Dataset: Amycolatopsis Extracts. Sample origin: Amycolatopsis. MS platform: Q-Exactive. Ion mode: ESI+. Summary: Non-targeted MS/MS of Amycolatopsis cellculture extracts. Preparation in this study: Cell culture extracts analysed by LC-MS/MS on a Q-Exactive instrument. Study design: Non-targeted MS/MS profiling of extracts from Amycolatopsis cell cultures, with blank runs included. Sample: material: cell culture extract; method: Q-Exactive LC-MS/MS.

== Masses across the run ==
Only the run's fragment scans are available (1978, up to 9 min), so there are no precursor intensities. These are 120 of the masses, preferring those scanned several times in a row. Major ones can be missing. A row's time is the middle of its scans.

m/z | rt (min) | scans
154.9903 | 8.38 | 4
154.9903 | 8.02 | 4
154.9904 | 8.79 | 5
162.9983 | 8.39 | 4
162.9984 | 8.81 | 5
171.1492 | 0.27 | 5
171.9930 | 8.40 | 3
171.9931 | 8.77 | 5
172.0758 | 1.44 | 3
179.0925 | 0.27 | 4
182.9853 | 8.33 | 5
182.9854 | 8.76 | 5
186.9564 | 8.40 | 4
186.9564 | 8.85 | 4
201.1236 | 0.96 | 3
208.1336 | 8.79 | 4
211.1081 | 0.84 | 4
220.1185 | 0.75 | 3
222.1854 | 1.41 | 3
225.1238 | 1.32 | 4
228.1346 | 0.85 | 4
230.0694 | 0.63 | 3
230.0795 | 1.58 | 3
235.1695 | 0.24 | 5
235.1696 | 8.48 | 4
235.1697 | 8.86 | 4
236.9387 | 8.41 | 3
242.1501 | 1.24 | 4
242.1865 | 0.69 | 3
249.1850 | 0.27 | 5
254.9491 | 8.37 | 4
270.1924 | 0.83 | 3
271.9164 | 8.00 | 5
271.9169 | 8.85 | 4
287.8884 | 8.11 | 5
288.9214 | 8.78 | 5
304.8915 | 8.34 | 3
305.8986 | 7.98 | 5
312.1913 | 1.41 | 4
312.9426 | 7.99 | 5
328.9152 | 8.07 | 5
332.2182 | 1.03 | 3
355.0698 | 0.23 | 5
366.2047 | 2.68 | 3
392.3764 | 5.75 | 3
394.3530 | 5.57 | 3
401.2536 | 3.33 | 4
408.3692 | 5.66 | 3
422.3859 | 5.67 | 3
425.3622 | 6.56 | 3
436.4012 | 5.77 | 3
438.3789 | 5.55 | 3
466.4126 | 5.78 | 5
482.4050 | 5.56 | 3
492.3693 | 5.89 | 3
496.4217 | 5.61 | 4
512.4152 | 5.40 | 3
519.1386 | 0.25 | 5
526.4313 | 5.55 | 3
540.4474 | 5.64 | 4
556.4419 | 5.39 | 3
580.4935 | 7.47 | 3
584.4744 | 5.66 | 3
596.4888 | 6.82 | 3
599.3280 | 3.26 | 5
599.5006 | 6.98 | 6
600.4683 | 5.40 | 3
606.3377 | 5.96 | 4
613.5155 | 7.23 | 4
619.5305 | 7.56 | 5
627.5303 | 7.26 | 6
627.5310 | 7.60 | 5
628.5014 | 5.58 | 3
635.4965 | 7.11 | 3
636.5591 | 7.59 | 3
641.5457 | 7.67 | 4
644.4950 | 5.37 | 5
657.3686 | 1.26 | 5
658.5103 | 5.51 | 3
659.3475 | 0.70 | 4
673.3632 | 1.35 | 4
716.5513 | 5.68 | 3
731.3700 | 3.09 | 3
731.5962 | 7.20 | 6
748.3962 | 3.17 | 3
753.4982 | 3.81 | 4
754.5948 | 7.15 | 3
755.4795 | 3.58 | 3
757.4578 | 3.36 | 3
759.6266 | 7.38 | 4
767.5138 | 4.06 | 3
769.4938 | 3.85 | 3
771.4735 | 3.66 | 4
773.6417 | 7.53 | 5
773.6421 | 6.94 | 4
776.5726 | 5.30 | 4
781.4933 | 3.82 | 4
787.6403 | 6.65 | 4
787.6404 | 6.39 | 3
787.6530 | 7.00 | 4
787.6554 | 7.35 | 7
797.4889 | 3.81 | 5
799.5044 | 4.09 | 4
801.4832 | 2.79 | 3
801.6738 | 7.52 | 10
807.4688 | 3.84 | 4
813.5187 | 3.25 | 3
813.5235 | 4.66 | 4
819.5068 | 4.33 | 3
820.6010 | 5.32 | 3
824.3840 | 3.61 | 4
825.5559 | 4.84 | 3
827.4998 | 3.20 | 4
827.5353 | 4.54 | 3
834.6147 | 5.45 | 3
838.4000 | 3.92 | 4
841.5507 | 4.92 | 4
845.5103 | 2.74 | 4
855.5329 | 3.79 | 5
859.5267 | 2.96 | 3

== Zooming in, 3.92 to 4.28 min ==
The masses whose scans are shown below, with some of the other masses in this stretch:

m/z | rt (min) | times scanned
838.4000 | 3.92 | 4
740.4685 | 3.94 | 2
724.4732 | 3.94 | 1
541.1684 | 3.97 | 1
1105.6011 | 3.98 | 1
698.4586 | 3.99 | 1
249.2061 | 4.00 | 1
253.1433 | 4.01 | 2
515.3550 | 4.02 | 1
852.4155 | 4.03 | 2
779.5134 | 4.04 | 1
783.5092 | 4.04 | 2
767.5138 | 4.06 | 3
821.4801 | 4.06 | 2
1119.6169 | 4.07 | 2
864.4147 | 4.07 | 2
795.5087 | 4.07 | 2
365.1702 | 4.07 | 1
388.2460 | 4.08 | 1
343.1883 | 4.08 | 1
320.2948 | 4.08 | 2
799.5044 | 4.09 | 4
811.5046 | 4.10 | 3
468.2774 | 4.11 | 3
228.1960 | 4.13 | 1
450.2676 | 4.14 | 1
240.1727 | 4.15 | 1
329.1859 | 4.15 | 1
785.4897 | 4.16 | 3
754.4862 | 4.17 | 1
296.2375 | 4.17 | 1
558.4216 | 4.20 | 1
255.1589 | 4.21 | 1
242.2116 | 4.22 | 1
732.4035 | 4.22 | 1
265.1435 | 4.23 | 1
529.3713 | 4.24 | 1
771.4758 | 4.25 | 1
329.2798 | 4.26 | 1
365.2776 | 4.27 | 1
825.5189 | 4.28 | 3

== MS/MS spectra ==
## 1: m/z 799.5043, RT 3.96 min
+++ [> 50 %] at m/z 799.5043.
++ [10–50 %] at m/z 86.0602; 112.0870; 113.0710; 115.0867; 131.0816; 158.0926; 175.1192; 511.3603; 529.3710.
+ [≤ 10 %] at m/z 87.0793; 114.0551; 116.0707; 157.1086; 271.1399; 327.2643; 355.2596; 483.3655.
C36H67N10O10+; most likely C36H66N10O10 as [M+H]+. No structure assigned. Class: Carboxylic acids and derivatives.
Ranked candidates for C36H66N10O10 [M+H]+:
CCCCCCCCCCCCC(=O)NC(CCCN(O)C=O)C(=O)NC(CCCNC(=N)N)C(=O)N(O)CCCC1NC(=O)C(CCCN(O)C=O)NC1=O (in silico) 7%
CC(C)CCCCCCCCCC(=O)NC(CCCN(O)C=O)C(=O)NC(CCCNC(=N)N)C(=O)N(O)CCCC1NC(=O)C(CCCN(O)C=O)NC1=O (in silico) 5%
CCC(C)CCCCCCCCC(=O)NC(CCCN(O)C=O)C(=O)NC(CCCNC(=N)N)C(=O)N(O)CCCC1NC(=O)C(CCCN(O)C=O)NC1=O (in silico) 3%
none of these 85%
Fragment ions:
86.0602: C4H8NO+
112.0870: C5H10N3+
113.0710: C5H9N2O+
114.0551: C5H8NO2+
115.0867: C5H11N2O+
116.0707: C5H10NO2+
131.0816: C5H11N2O2+
157.1086: C6H13N4O+
158.0926: C6H12N3O2+
175.1192: C6H15N4O2+
327.2643: C18H35N2O3+
799.5043: C36H67N10O10+ precursor

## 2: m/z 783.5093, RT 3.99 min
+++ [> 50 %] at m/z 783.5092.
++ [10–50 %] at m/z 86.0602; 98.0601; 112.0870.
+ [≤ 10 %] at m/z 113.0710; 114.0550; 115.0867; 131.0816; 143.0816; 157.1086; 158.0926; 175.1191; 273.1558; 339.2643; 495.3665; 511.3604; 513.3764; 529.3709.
C36H67N10O9+; most likely C36H66N10O9 as [M+H]+. No structure assigned.
Fragment ions:
86.0602: C4H8NO+
98.0601: C5H8NO+
112.0870: C5H10N3+
113.0710: C5H9N2O+
114.0550: C5H8NO2+
115.0867: C5H11N2O+
131.0816: C5H11N2O2+
143.0816: C6H11N2O2+
157.1086: C6H13N4O+
158.0926: C6H12N3O2+
175.1191: C6H15N4O2+
339.2643: C19H35N2O3+
783.5092: C36H67N10O9+ precursor

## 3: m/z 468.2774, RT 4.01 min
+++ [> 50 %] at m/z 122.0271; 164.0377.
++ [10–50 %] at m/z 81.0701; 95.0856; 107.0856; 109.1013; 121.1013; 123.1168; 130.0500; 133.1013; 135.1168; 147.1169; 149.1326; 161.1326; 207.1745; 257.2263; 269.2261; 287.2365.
C25H42NO5S+; most likely C25H41NO5S as [M+H]+. No structure assigned.
Fragment ions:
81.0701: C6H9+
95.0856: C7H11+
107.0856: C8H11+
109.1013: C8H13+
121.1013: C9H13+
122.0271: C3H8NO2S+
123.1168: C9H15+
130.0500: C5H8NO3+
133.1013: C10H13+
135.1168: C10H15+
147.1169: C11H15+
149.1326: C11H17+
161.1326: C12H17+
164.0377: C5H10NO3S+
207.1745: C14H23O+
257.2263: C19H29+
269.2261: C20H29+
287.2365: C20H31O+

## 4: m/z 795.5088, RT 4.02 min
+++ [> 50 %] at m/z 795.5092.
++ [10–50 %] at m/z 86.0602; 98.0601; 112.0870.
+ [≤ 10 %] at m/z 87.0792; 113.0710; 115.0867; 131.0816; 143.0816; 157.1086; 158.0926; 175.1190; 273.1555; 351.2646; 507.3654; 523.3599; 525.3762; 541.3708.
Small ions: 143.0816 C6H11N2O2+, 131.0816 C5H11N2O2+, 115.0867 C5H11N2O+, 113.0710 C5H9N2O+, 112.0870 C5H10N3+, 86.0602 C4H8NO+.

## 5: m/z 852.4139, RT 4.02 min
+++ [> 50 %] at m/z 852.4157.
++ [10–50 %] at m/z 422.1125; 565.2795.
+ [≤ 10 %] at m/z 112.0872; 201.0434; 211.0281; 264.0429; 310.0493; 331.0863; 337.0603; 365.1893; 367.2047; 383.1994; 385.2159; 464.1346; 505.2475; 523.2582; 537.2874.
Unassigned.

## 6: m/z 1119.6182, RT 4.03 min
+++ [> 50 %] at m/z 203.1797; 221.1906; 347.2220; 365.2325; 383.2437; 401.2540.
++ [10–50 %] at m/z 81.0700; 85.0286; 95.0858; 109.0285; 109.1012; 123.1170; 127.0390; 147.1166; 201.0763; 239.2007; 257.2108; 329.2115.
Small ions: 147.1166 C11H15+, 123.1170 C9H15+, 109.1012 C8H13+, 109.0285 C6H5O2+, 95.0858 C7H11+, 85.0286 C4H5O2+, 81.0700 C6H9+.

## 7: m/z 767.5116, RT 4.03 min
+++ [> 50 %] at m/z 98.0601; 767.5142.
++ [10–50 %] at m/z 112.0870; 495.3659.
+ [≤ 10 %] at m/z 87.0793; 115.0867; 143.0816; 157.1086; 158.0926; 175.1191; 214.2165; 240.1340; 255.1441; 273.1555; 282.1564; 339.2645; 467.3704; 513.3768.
Small ions: 143.0816 C6H11N2O2+, 115.0867 C5H11N2O+.

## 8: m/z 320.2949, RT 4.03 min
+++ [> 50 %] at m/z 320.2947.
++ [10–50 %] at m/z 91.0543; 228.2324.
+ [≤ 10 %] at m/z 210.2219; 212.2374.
Composition C21H38NO+; not identified further. Class: Benzene and substituted derivatives.
Ranked candidates for C21H38NO [M]+:
benzyl-(2-hydroxydodecyl)-dimethylazanium, CCCCCCCCCCC(O)C[N+](C)(C)Cc1ccccc1 18%
benzyl-(12-hydroxydodecyl)-dimethylazanium, C[N+](C)(CCCCCCCCCCCCO)Cc1ccccc1 12%
benzyl-(11-hydroxydodecyl)-dimethylazanium, CC(O)CCCCCCCCCC[N+](C)(C)Cc1ccccc1 5%
none of these 65%
Fragment ions:
91.0543: C7H7+
212.2374: C14H30N+
228.2324: C14H30NO+ (C7H8 lost)
320.2947: C21H38NO+ precursor

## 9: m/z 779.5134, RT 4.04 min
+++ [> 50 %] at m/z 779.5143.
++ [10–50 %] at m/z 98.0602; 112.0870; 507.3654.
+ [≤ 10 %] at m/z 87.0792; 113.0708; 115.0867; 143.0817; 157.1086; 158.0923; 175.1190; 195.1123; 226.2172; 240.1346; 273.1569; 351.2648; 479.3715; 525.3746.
Small ions: 158.0923 C6H12N3O2+, 143.0817 C6H11N2O2+, 115.0867 C5H11N2O+, 112.0870 C5H10N3+, 98.0602 C5H8NO+.

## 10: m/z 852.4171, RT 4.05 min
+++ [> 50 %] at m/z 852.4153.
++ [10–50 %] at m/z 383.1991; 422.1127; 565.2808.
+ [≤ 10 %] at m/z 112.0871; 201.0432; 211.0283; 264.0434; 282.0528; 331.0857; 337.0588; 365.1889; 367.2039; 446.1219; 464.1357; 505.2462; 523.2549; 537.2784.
Unassigned.

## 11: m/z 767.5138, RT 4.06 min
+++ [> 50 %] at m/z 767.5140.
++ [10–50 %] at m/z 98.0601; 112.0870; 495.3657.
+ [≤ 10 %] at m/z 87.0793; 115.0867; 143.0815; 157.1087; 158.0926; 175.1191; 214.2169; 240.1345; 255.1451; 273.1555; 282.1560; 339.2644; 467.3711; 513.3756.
Small ions: 143.0815 C6H11N2O2+, 115.0867 C5H11N2O+, 112.0870 C5H10N3+.

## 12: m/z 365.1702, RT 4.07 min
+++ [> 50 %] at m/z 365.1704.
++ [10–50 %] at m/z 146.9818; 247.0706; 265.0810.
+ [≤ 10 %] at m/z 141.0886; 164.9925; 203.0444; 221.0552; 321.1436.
Likely bis(2-butoxyethyl) 2-hydroxyethyl phosphate, CCCCOCCOP(=O)(OCCO)OCCOCCCC (C14H31O7P, [M+Na]+). Class: Organic phosphoric acids and derivatives.
Ranked candidates for C14H31O7P [M+Na]+:
bis(2-butoxyethyl) 2-hydroxyethyl phosphate, CCCCOCCOP(=O)(OCCO)OCCOCCCC 74%
none of these 26%
Fragment ions:
141.0886: C6H14NaO2+
146.9818: C2H5NaO4P+
164.9925: C2H7NaO5P+
203.0444: C6H13NaO4P+
221.0552: C6H15NaO5P+
247.0706: C8H17NaO5P+
265.0810: C8H19NaO6P+
321.1436: C12H27NaO6P+ (C2H4O lost)
365.1704: C14H31NaO7P+ precursor

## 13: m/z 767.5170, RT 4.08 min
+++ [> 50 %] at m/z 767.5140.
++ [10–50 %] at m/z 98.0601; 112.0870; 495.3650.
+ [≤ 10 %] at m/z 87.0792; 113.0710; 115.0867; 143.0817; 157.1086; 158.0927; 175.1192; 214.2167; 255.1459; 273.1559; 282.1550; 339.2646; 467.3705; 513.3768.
Small ions: 143.0817 C6H11N2O2+, 115.0867 C5H11N2O+.

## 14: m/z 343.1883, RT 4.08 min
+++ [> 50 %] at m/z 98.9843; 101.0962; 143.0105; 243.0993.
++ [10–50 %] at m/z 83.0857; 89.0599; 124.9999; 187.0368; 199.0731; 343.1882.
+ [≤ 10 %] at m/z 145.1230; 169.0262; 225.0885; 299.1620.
Elutes with scan 12, and the two masses fit one molecule, C14H31O7P, as [M+Na]+ there and [M+H]+ here. That would make the ion C14H32O7P+.
Ranked candidates for C14H31O7P [M+H]+:
bis(2-butoxyethyl) 2-hydroxyethyl phosphate, CCCCOCCOP(=O)(OCCO)OCCOCCCC 59%
CCCCOCCOCCOP(=O)(O)OCCOCCCC (in silico) 5%
none of these 36%
Fragment ions:
83.0857: C6H11+
89.0599: C4H9O2+
98.9843: H4O4P+
101.0962: C6H13O+
124.9999: C2H6O4P+
143.0105: C2H8O5P+
169.0262: C4H10O5P+
187.0368: C4H12O6P+
199.0731: C6H16O5P+
243.0993: C8H20O6P+
299.1620: C12H28O6P+ (C2H4O lost)
343.1882: C14H32O7P+ precursor

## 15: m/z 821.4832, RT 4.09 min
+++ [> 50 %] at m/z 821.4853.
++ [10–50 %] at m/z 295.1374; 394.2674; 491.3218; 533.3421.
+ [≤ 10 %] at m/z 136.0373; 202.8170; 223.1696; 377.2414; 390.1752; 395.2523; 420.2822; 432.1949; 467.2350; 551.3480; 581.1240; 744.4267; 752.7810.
C36H66N10NaO10+; most likely C36H66N10O10 as [M+Na]+. No structure assigned. Another ion of the same compound would help confirm this.
Fragment ions:
223.1696: C14H23O2+
744.4267: C35H59N7NaO9+ (CH7N3O lost)
821.4853: C36H66N10NaO10+ precursor

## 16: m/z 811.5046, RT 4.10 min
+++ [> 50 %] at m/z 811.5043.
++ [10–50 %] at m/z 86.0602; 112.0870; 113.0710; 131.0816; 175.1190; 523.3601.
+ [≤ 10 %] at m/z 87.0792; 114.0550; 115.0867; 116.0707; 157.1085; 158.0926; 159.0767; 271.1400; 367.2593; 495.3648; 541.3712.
Small ions: 159.0767 C6H11N2O3+, 157.1085 C6H13N4O+, 131.0816 C5H11N2O2+, 116.0707 C5H10NO2+, 115.0867 C5H11N2O+, 114.0550 C5H8NO2+, 113.0710 C5H9N2O+, 112.0870 C5H10N3+, 86.0602 C4H8NO+.

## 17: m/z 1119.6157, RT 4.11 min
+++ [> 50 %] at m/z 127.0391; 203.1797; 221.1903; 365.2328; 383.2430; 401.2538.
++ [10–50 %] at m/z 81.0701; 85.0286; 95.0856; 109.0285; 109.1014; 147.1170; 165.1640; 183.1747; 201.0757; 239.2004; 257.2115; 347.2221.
Small ions: 165.1640 C12H21+, 147.1170 C11H15+, 127.0391 C6H7O3+, 109.1014 C8H13+, 109.0285 C6H5O2+, 95.0856 C7H11+, 85.0286 C4H5O2+, 81.0701 C6H9+.

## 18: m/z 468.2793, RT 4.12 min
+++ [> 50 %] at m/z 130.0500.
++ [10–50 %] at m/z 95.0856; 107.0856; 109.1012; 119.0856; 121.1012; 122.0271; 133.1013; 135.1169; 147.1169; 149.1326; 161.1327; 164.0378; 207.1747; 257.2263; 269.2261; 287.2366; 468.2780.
C25H42NO5S+; most likely C25H41NO5S as [M+H]+. No structure assigned.
Fragment ions:
95.0856: C7H11+
107.0856: C8H11+
109.1012: C8H13+
119.0856: C9H11+
121.1012: C9H13+
122.0271: C3H8NO2S+
130.0500: C5H8NO3+
133.1013: C10H13+
135.1169: C10H15+
147.1169: C11H15+
149.1326: C11H17+
161.1327: C12H17+
164.0378: C5H10NO3S+
207.1747: C14H23O+
257.2263: C19H29+
269.2261: C20H29+
287.2366: C20H31O+
468.2780: C25H42NO5S+ precursor

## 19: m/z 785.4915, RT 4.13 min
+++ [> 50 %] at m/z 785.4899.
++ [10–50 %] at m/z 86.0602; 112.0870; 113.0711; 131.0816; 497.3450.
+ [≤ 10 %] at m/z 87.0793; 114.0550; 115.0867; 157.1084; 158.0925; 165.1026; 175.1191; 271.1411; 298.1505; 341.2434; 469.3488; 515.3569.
Tentative composition C35H65N10O10+.
Fragment ions:
86.0602: C4H8NO+
112.0870: C5H10N3+
113.0711: C5H9N2O+
114.0550: C5H8NO2+
115.0867: C5H11N2O+
131.0816: C5H11N2O2+
157.1084: C6H13N4O+
158.0925: C6H12N3O2+
165.1026: C9H13N2O+
175.1191: C6H15N4O2+
785.4899: C35H65N10O10+ precursor

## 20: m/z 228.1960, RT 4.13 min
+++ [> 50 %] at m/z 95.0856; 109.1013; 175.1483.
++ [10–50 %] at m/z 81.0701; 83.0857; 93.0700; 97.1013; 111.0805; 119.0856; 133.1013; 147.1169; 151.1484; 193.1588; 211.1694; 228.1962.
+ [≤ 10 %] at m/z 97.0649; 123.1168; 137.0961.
Composition C13H26NO2+; not identified further.
Fragment ions:
81.0701: C6H9+
83.0857: C6H11+
93.0700: C7H9+
95.0856: C7H11+
97.0649: C6H9O+
97.1013: C7H13+
109.1013: C8H13+
111.0805: C7H11O+
119.0856: C9H11+
123.1168: C9H15+
133.1013: C10H13+
147.1169: C11H15+
151.1484: C11H19+ (C2H7NO2 lost)
175.1483: C13H19+ (2 H2O + NH3 lost)
193.1588: C13H21O+ (H2O + NH3 lost)
211.1694: C13H23O2+ (NH3 lost)
228.1962: C13H26NO2+ precursor

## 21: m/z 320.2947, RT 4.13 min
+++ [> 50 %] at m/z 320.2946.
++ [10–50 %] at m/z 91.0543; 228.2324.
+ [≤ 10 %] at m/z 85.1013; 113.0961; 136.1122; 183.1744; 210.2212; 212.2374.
C21H38NO+; most likely C21H38NO as [M]+. No structure assigned. Class: Benzene and substituted derivatives.
Ranked candidates for C21H38NO [M]+:
benzyl-(12-hydroxydodecyl)-dimethylazanium, C[N+](C)(CCCCCCCCCCCCO)Cc1ccccc1 48%
benzyl-(2-hydroxydodecyl)-dimethylazanium, CCCCCCCCCCC(O)C[N+](C)(C)Cc1ccccc1 12%
benzyl-(11-hydroxydodecyl)-dimethylazanium, CC(O)CCCCCCCCCC[N+](C)(C)Cc1ccccc1 10%
none of these 30%
Fragment ions:
91.0543: C7H7+
113.0961: C7H13O+
212.2374: C14H30N+
228.2324: C14H30NO+ (C7H8 lost)
320.2946: C21H38NO+ precursor

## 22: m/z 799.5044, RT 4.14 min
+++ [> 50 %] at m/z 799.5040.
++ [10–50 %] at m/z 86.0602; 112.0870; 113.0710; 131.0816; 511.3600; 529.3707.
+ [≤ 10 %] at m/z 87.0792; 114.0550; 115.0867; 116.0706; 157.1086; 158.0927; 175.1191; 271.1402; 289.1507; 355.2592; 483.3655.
C36H67N10O10+; most likely C36H66N10O10 as [M+H]+. No structure assigned. Class: Carboxylic acids and derivatives.
Ranked candidates for C36H66N10O10 [M+H]+:
CCCCCCCCCCCCC(=O)NC(CCCN(O)C=O)C(=O)NC(CCCNC(=N)N)C(=O)N(O)CCCC1NC(=O)C(CCCN(O)C=O)NC1=O (in silico) 7%
CC(C)CCCCCCCCCC(=O)NC(CCCN(O)C=O)C(=O)NC(CCCNC(=N)N)C(=O)N(O)CCCC1NC(=O)C(CCCN(O)C=O)NC1=O (in silico) 5%
CCC(C)CCCCCCCCC(=O)NC(CCCN(O)C=O)C(=O)NC(CCCNC(=N)N)C(=O)N(O)CCCC1NC(=O)C(CCCN(O)C=O)NC1=O (in silico) 3%
none of these 85%
Fragment ions:
86.0602: C4H8NO+
112.0870: C5H10N3+
113.0710: C5H9N2O+
114.0550: C5H8NO2+
115.0867: C5H11N2O+
116.0706: C5H10NO2+
131.0816: C5H11N2O2+
157.1086: C6H13N4O+
158.0927: C6H12N3O2+
175.1191: C6H15N4O2+
799.5040: C36H67N10O10+ precursor

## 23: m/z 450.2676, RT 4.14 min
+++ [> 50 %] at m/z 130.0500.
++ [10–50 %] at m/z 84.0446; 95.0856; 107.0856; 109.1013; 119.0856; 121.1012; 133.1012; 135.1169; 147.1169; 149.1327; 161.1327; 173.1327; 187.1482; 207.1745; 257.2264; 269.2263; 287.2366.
Elutes with scan 3, and together they fit one molecule, C25H41NO5S, as [M+H]+ there and [M+H-H2O]+ here. That would make the ion C25H40NO4S+.
Fragment ions:
84.0446: C4H6NO+
95.0856: C7H11+
107.0856: C8H11+
109.1013: C8H13+
119.0856: C9H11+
121.1012: C9H13+
130.0500: C5H8NO3+
133.1012: C10H13+
135.1169: C10H15+
147.1169: C11H15+
149.1327: C11H17+
161.1327: C12H17+
173.1327: C13H17+
187.1482: C14H19+
207.1745: C14H23O+
257.2264: C19H29+
269.2263: C20H29+
287.2366: C20H31O+

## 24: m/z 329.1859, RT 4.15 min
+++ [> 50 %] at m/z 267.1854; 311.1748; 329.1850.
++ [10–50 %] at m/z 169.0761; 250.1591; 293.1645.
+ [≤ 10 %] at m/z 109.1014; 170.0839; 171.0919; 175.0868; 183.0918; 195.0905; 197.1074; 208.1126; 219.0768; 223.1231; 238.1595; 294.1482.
C19H25N2O3+; most likely C19H24N2O3 as [M+H]+. No structure assigned.
Fragment ions:
109.1014: C8H13+
169.0761: C11H9N2+
171.0919: C11H11N2+
175.0868: C10H11N2O+
183.0918: C12H11N2+
197.1074: C13H13N2+
219.0768: C11H11N2O3+
223.1231: C15H15N2+
238.1595: C17H20N+ (C2H5NO3 lost)
250.1591: C18H20N+ (CH5NO3 lost)
267.1854: C18H23N2+ (CH2O3 lost)
293.1645: C19H21N2O+ (2 H2O lost)
294.1482: C19H20NO2+ (H2O + NH3 lost)
311.1748: C19H23N2O2+ (H2O lost)
329.1850: C19H25N2O3+ precursor

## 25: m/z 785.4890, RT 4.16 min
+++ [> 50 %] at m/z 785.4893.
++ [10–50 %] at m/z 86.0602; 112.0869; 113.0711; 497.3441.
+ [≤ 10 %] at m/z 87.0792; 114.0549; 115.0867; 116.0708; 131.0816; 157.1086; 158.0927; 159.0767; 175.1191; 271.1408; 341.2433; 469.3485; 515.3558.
Tentative composition C35H65N10O10+.
Fragment ions:
86.0602: C4H8NO+
112.0869: C5H10N3+
113.0711: C5H9N2O+
114.0549: C5H8NO2+
115.0867: C5H11N2O+
116.0708: C5H10NO2+
131.0816: C5H11N2O2+
157.1086: C6H13N4O+
158.0927: C6H12N3O2+
159.0767: C6H11N2O3+
175.1191: C6H15N4O2+
785.4893: C35H65N10O10+ precursor

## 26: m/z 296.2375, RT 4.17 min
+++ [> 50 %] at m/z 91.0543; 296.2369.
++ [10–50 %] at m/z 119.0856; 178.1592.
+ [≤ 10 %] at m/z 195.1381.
C21H30N+; most likely C21H29N as [M+H]+. No structure assigned. Class: Benzene and substituted derivatives.
Ranked candidates for C21H29N [M+H]+:
CC(Cc1ccccc1)N(C)CCCCCc1ccccc1 11%
3-phenyl-N-(3-phenylpropyl)-N-propylpropan-1-amine, CCCN(CCCc1ccccc1)CCCc1ccccc1 5%
6-phenyl-N-(1-phenylpropan-2-yl)hexan-1-amine, CC(Cc1ccccc1)NCCCCCCc1ccccc1 3%
none of these 81%
Fragment ions:
91.0543: C7H7+
119.0856: C9H11+
178.1592: C12H20N+
296.2369: C21H30N+ precursor

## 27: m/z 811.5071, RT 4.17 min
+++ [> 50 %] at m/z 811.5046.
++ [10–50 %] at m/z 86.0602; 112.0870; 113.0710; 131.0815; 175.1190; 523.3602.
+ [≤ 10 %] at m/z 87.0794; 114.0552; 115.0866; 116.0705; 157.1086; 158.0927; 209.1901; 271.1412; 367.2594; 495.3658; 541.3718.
Small ions: 131.0815 C5H11N2O2+, 116.0705 C5H10NO2+, 115.0866 C5H11N2O+, 114.0552 C5H8NO2+, 113.0710 C5H9N2O+, 112.0870 C5H10N3+, 86.0602 C4H8NO+.

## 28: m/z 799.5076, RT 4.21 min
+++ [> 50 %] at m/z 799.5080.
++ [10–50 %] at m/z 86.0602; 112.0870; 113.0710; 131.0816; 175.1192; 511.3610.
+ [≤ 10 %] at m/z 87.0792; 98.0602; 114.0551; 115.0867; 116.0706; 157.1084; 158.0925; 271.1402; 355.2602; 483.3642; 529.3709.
C36H67N10O10+; most likely C36H66N10O10 as [M+H]+. No structure assigned. Class: Carboxylic acids and derivatives.
Ranked candidates for C36H66N10O10 [M+H]+:
CCCCCCCCCCCCC(=O)NC(CCCN(O)C=O)C(=O)NC(CCCNC(=N)N)C(=O)N(O)CCCC1NC(=O)C(CCCN(O)C=O)NC1=O (in silico) 7%
CC(C)CCCCCCCCCC(=O)NC(CCCN(O)C=O)C(=O)NC(CCCNC(=N)N)C(=O)N(O)CCCC1NC(=O)C(CCCN(O)C=O)NC1=O (in silico) 5%
CCC(C)CCCCCCCCC(=O)NC(CCCN(O)C=O)C(=O)NC(CCCNC(=N)N)C(=O)N(O)CCCC1NC(=O)C(CCCN(O)C=O)NC1=O (in silico) 3%
none of these 85%
Fragment ions:
86.0602: C4H8NO+
98.0602: C5H8NO+
112.0870: C5H10N3+
113.0710: C5H9N2O+
114.0551: C5H8NO2+
115.0867: C5H11N2O+
116.0706: C5H10NO2+
131.0816: C5H11N2O2+
157.1084: C6H13N4O+
158.0925: C6H12N3O2+
175.1192: C6H15N4O2+
799.5080: C36H67N10O10+ precursor

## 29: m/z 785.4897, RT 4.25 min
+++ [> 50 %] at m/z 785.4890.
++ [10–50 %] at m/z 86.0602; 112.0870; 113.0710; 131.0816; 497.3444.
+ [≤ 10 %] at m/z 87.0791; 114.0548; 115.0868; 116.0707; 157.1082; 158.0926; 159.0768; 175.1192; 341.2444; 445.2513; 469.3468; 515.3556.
Tentative composition C35H65N10O10+.
Fragment ions:
86.0602: C4H8NO+
112.0870: C5H10N3+
113.0710: C5H9N2O+
114.0548: C5H8NO2+
115.0868: C5H11N2O+
116.0707: C5H10NO2+
131.0816: C5H11N2O2+
157.1082: C6H13N4O+
158.0926: C6H12N3O2+
159.0768: C6H11N2O3+
175.1192: C6H15N4O2+
785.4890: C35H65N10O10+ precursor

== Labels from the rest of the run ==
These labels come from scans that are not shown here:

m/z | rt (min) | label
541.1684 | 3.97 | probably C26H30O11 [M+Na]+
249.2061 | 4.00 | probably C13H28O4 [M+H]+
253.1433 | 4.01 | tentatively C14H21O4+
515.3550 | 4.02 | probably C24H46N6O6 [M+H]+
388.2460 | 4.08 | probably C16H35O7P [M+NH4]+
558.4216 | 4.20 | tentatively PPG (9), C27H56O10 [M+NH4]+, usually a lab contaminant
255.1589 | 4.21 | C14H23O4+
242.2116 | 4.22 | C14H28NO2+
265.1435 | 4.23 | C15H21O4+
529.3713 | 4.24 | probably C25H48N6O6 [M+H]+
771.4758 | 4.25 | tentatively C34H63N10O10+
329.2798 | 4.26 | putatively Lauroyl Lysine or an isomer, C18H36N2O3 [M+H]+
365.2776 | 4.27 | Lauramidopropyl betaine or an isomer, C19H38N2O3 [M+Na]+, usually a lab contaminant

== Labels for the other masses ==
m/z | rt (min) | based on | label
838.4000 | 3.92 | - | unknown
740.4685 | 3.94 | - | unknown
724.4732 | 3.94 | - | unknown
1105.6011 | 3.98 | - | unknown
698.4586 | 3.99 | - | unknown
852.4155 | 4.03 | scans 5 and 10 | unknown
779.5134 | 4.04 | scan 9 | unknown
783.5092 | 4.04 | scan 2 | probably C36H66N10O9 [M+H]+
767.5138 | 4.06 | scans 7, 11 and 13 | unknown
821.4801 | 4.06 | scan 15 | probably C36H66N10O10 [M+Na]+
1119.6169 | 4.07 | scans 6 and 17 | unknown
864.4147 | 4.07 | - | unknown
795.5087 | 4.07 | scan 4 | unknown
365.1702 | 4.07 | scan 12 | likely bis(2-butoxyethyl) 2-hydroxyethyl phosphate, C14H31O7P [M+Na]+, usually a lab contaminant
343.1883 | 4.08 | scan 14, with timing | probably [M+H]+ of the molecule that gives 365.1702 (likely bis(2-butoxyethyl) 2-hydroxyethyl phosphate), usually a lab contaminant
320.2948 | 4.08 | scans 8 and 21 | probably C21H38NO [M]+
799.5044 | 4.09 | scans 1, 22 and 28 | probably C36H66N10O10 [M+H]+
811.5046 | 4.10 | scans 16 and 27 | unknown
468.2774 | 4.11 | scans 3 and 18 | probably C25H41NO5S [M+H]+
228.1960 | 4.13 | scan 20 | C13H26NO2+
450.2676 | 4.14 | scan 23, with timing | probably [M+H-H2O]+ of the molecule that gives 468.2774 (C25H41NO5S)
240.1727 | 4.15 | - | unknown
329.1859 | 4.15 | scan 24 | probably C19H24N2O3 [M+H]+
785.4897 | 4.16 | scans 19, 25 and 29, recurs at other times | tentatively C35H65N10O10+ (perhaps background, or a peak's tail)
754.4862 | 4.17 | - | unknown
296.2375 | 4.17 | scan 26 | probably C21H29N [M+H]+
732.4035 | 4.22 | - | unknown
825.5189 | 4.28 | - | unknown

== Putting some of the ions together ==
- At 4.07 min, 2 masses probably come from one molecule, likely bis(2-butoxyethyl) 2-hydroxyethyl phosphate (C14H31O7P), usually a lab contaminant: 365.1702 [M+Na]+ and 343.1883 [M+H]+.
- At 4.11 min, 2 masses probably come from one molecule, C25H41NO5S: 468.2774 [M+H]+ and 450.2676 [M+H-H2O]+.